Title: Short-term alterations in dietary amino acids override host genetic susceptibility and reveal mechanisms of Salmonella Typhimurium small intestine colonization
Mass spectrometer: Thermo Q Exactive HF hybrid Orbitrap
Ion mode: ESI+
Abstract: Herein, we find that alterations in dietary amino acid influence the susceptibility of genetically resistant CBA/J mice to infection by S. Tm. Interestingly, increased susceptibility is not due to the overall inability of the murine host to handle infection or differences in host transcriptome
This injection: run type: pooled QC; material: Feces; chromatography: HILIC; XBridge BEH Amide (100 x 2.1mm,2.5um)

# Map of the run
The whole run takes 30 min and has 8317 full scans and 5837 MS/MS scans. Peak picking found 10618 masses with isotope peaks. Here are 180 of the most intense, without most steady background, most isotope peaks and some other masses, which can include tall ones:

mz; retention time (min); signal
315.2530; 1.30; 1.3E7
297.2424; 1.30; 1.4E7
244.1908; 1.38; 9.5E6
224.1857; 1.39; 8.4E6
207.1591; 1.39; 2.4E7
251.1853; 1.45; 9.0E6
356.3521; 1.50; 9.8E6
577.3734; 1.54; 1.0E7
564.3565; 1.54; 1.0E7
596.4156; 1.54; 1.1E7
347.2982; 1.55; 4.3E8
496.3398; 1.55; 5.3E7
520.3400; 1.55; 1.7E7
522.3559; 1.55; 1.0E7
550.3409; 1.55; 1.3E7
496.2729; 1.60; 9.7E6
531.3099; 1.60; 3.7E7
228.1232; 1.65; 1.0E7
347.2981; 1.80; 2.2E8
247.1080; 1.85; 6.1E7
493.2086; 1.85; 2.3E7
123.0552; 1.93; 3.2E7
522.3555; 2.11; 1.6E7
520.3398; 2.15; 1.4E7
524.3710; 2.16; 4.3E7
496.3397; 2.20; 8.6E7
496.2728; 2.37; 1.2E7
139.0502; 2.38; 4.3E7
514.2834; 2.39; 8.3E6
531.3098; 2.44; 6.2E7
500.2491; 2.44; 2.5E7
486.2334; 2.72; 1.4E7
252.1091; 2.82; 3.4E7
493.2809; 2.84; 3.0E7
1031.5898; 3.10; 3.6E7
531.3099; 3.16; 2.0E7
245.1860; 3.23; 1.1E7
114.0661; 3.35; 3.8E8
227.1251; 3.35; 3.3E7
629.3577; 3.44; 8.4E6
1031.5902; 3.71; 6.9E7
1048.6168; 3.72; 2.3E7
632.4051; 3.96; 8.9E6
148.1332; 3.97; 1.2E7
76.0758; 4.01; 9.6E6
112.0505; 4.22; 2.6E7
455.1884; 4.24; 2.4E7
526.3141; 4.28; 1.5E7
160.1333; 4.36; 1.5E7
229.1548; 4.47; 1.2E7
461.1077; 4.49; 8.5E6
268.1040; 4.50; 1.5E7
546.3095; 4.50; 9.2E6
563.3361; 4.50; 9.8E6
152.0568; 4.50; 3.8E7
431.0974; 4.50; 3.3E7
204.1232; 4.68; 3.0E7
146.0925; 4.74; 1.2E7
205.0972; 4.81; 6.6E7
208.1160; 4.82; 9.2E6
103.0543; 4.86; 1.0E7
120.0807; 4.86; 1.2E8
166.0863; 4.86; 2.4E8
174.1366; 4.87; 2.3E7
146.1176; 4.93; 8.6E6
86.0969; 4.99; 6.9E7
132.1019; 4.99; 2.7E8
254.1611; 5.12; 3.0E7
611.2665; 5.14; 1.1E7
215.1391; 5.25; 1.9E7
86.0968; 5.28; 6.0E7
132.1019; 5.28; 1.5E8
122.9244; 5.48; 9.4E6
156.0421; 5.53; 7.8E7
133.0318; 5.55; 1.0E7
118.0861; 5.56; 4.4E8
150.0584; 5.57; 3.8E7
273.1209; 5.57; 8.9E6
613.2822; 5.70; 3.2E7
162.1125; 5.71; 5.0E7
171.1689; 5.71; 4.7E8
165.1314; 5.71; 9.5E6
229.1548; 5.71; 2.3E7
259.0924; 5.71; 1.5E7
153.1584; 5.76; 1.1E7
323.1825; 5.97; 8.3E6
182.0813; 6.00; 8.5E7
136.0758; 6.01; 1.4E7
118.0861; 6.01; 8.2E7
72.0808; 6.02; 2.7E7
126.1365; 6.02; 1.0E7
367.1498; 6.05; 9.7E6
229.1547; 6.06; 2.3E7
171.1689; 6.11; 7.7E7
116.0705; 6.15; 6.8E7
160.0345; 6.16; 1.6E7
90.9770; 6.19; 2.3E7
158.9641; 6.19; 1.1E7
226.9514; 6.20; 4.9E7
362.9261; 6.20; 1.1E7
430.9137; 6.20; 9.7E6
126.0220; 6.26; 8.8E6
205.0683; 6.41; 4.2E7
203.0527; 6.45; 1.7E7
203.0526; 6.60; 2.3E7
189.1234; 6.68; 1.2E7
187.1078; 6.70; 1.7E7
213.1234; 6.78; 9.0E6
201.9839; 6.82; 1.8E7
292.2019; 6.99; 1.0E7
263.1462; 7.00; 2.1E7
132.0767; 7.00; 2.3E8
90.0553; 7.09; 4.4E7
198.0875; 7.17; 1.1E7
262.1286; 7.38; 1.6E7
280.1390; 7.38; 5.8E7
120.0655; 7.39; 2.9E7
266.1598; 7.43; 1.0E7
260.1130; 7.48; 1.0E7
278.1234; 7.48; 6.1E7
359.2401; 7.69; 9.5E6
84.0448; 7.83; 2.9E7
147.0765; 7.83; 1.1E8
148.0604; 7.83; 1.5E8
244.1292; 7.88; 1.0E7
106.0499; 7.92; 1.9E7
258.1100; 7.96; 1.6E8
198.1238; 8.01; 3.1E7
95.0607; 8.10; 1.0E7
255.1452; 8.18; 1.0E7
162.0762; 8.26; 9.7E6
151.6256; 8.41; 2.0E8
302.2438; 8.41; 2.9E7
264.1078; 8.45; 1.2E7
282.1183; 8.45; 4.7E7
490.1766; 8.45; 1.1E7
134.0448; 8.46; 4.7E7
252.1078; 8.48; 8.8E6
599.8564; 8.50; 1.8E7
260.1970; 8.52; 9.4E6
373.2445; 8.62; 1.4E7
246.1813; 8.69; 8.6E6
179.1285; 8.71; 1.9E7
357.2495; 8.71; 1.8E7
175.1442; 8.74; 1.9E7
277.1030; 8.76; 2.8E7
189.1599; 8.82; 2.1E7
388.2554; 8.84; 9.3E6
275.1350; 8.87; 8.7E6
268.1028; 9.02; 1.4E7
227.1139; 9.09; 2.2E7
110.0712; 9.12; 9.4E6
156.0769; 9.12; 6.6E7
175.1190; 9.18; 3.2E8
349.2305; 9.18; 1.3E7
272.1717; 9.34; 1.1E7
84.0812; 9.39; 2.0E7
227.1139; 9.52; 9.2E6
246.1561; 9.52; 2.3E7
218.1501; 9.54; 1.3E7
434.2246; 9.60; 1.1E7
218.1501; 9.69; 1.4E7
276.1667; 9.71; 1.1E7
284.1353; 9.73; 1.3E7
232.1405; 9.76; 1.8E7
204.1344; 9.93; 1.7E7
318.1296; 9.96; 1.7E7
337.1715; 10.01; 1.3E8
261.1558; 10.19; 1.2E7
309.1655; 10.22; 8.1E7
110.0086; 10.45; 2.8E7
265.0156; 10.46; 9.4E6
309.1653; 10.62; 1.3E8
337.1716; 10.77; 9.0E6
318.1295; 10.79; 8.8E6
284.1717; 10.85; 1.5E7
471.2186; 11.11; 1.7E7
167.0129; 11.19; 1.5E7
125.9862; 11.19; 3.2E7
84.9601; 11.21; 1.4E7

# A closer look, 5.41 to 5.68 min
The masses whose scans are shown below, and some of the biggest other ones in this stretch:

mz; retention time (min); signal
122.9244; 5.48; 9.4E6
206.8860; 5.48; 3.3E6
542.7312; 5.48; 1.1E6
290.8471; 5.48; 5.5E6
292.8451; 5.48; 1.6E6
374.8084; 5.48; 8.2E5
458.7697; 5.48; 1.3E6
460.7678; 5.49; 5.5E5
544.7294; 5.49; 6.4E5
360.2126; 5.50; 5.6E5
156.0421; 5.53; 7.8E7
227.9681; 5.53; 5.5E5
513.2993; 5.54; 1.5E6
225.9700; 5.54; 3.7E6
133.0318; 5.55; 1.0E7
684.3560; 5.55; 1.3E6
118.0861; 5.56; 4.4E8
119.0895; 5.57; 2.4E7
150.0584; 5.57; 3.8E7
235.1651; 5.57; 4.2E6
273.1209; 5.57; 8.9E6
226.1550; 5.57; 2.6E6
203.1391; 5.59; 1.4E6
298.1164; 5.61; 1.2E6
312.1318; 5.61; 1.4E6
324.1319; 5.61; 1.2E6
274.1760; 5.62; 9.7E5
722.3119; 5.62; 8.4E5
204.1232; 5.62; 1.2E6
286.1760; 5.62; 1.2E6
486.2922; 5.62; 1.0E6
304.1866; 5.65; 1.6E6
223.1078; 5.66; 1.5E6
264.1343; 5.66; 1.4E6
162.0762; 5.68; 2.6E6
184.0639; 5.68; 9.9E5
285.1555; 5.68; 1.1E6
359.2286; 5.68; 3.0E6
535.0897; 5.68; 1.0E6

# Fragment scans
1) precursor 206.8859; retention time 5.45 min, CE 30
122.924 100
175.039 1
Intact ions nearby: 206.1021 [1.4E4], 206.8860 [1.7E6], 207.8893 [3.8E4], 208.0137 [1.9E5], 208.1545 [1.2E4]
Reads as inorganic or metal-containing ion. A better scan would help confirm this.

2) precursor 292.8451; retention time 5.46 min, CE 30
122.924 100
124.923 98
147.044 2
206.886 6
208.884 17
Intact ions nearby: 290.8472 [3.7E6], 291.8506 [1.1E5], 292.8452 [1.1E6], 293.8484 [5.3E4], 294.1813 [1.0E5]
Reads as inorganic or metal-containing ion.

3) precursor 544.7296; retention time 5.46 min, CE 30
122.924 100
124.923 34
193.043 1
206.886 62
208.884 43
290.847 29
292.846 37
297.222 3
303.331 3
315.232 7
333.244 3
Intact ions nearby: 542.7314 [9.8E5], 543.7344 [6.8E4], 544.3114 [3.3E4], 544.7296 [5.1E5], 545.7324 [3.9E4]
Reads as inorganic or metal-containing ion.

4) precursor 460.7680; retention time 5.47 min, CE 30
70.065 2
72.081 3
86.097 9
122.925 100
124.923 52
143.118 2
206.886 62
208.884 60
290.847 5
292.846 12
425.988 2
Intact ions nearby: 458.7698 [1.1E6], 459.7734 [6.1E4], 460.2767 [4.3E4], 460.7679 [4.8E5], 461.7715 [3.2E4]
Reads as inorganic or metal-containing ion.

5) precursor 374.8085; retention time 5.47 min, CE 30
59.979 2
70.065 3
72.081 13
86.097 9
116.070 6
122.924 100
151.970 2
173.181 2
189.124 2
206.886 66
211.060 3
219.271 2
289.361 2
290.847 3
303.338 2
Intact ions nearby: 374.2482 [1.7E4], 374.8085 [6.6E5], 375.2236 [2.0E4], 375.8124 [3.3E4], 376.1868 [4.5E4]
Reads as inorganic or metal-containing ion.

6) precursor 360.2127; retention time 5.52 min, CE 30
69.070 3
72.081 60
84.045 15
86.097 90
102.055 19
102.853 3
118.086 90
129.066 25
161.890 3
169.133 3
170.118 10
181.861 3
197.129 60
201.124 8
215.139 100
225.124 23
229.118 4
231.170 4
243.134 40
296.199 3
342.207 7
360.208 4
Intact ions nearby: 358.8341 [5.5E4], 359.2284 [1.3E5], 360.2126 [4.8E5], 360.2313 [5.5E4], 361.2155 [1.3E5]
Tentatively Glu-Ile-Val, CCC(C)C(NC(=O)C(N)CCC(=O)O)C(=O)NC(C(=O)O)C(C)C or a related isomer (C16H29N3O6, [M+H]+).
Structure candidates for C16H29N3O6 [M+H]+, most likely first: 0.34 Glu-Ile-Val, CCC(C)C(NC(=O)C(N)CCC(=O)O)C(=O)NC(C(=O)O)C(C)C; 0.09 Glu-Leu-Val, CC(C)CC(NC(=O)C(N)CCC(=O)O)C(=O)NC(C(=O)O)C(C)C; 0.57 none of these

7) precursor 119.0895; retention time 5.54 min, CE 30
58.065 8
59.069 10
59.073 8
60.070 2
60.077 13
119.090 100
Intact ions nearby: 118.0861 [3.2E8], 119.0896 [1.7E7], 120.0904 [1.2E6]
Neutral losses: C2H4O2 to 59.069.

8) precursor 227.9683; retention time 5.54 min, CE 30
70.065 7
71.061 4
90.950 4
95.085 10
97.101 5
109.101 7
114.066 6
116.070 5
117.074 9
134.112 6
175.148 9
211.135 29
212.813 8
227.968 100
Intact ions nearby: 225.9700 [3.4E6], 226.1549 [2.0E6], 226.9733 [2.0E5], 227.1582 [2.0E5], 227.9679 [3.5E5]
No annotation.

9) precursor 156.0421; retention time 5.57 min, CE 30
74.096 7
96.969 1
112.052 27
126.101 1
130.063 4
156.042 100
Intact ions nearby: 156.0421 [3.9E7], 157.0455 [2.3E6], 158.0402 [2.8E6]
Neutral losses: CO2 to 112.052. Ranked ion formulas (unconfirmed): C3H11NO4P+, score 0.45.

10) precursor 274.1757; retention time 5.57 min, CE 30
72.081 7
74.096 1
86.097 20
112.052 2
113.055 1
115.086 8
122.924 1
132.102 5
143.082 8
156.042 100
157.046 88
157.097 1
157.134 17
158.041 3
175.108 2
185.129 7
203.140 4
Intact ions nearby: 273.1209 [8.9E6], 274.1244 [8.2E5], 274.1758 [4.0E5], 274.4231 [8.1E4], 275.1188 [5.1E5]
Tentative composition C12H24N3O4+. This ion alone may not settle the call. The spectrum may be mixed.

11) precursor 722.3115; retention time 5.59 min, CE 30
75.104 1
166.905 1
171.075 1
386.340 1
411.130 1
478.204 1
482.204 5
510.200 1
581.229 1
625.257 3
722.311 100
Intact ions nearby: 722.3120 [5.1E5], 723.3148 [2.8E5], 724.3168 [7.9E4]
Likely formula C30H49N7O11 ([M+K]+, ion C30H49KN7O11+). This ion alone may not settle the call.

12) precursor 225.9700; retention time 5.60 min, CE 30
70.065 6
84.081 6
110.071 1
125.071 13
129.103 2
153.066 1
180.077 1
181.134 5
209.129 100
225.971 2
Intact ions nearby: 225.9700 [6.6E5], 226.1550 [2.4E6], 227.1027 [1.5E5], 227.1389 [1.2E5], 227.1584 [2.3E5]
Not annotated. The spectrum may be mixed.

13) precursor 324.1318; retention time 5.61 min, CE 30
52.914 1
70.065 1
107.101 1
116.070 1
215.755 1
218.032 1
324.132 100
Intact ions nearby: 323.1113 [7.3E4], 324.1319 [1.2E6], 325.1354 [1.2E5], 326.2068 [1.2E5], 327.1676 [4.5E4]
Tentative composition C13H23KN3O4+. This ion alone may not settle the call.

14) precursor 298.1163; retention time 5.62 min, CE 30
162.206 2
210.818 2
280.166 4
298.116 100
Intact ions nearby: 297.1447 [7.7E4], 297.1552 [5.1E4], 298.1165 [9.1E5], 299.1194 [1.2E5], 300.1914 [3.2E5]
The ion is C11H21KN3O4+. This ion alone may not settle the call.

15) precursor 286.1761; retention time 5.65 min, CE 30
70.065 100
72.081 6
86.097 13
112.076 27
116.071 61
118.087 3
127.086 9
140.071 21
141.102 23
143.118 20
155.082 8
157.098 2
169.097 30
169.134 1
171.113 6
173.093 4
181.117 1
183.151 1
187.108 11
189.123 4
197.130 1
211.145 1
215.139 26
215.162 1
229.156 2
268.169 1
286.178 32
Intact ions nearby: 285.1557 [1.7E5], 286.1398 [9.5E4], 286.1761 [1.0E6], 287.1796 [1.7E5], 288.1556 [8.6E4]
Likely formula C13H23N3O4 ([M+H]+, ion C13H24N3O4+). A better scan would help confirm this.

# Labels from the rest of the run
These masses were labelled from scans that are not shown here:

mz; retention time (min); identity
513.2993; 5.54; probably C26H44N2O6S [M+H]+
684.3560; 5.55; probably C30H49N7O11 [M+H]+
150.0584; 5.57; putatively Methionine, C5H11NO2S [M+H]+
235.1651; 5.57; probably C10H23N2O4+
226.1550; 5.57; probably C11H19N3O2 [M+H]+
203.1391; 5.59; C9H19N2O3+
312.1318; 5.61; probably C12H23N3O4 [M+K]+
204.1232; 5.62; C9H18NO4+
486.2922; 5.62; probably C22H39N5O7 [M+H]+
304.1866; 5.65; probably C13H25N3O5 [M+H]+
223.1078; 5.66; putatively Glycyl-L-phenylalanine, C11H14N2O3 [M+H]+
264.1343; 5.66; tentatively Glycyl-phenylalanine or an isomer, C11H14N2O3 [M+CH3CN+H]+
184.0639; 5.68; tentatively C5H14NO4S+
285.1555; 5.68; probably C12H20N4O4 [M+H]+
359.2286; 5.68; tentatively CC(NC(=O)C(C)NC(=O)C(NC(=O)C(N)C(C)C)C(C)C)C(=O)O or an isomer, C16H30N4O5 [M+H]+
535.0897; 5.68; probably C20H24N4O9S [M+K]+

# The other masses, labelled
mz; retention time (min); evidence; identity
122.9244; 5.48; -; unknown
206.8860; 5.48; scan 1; probably an inorganic or metal-containing ion
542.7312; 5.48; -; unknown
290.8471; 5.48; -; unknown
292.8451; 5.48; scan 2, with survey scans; probably an isotope peak of 290.8471
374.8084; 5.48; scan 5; probably an inorganic or metal-containing ion
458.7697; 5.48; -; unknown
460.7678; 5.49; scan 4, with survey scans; probably an isotope peak of 458.7697
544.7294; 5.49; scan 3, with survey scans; probably an isotope peak of 542.7312
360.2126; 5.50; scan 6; tentatively Glu-Ile-Val or an isomer, C16H29N3O6 [M+H]+
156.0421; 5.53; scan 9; unknown
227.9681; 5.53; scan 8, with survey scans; probably an isotope peak of 225.9700
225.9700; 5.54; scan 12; unknown
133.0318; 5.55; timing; probably [M+H-NH3]+ of the molecule that gives 150.0584 (putatively Methionine)
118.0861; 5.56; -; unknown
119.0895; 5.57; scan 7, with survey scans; probably an isotope peak of 118.0861
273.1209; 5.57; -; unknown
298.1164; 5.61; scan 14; probably C11H21KN3O4+
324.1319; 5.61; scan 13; tentatively C13H23KN3O4+
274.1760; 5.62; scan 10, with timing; probably [M+H]+ of the molecule that gives 312.1318 (C12H23N3O4)
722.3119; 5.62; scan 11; probably C30H49N7O11 [M+K]+
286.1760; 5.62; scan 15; probably C13H23N3O4 [M+H]+
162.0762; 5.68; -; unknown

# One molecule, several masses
- At 5.57 min, 2 masses probably come from one molecule, putatively Methionine (C5H11NO2S): 150.0584 [M+H]+ and 133.0318 [M+H-NH3]+.
- At 5.61 min, 2 masses probably come from one molecule, C12H23N3O4: 312.1318 [M+K]+ and 274.1760 [M+H]+.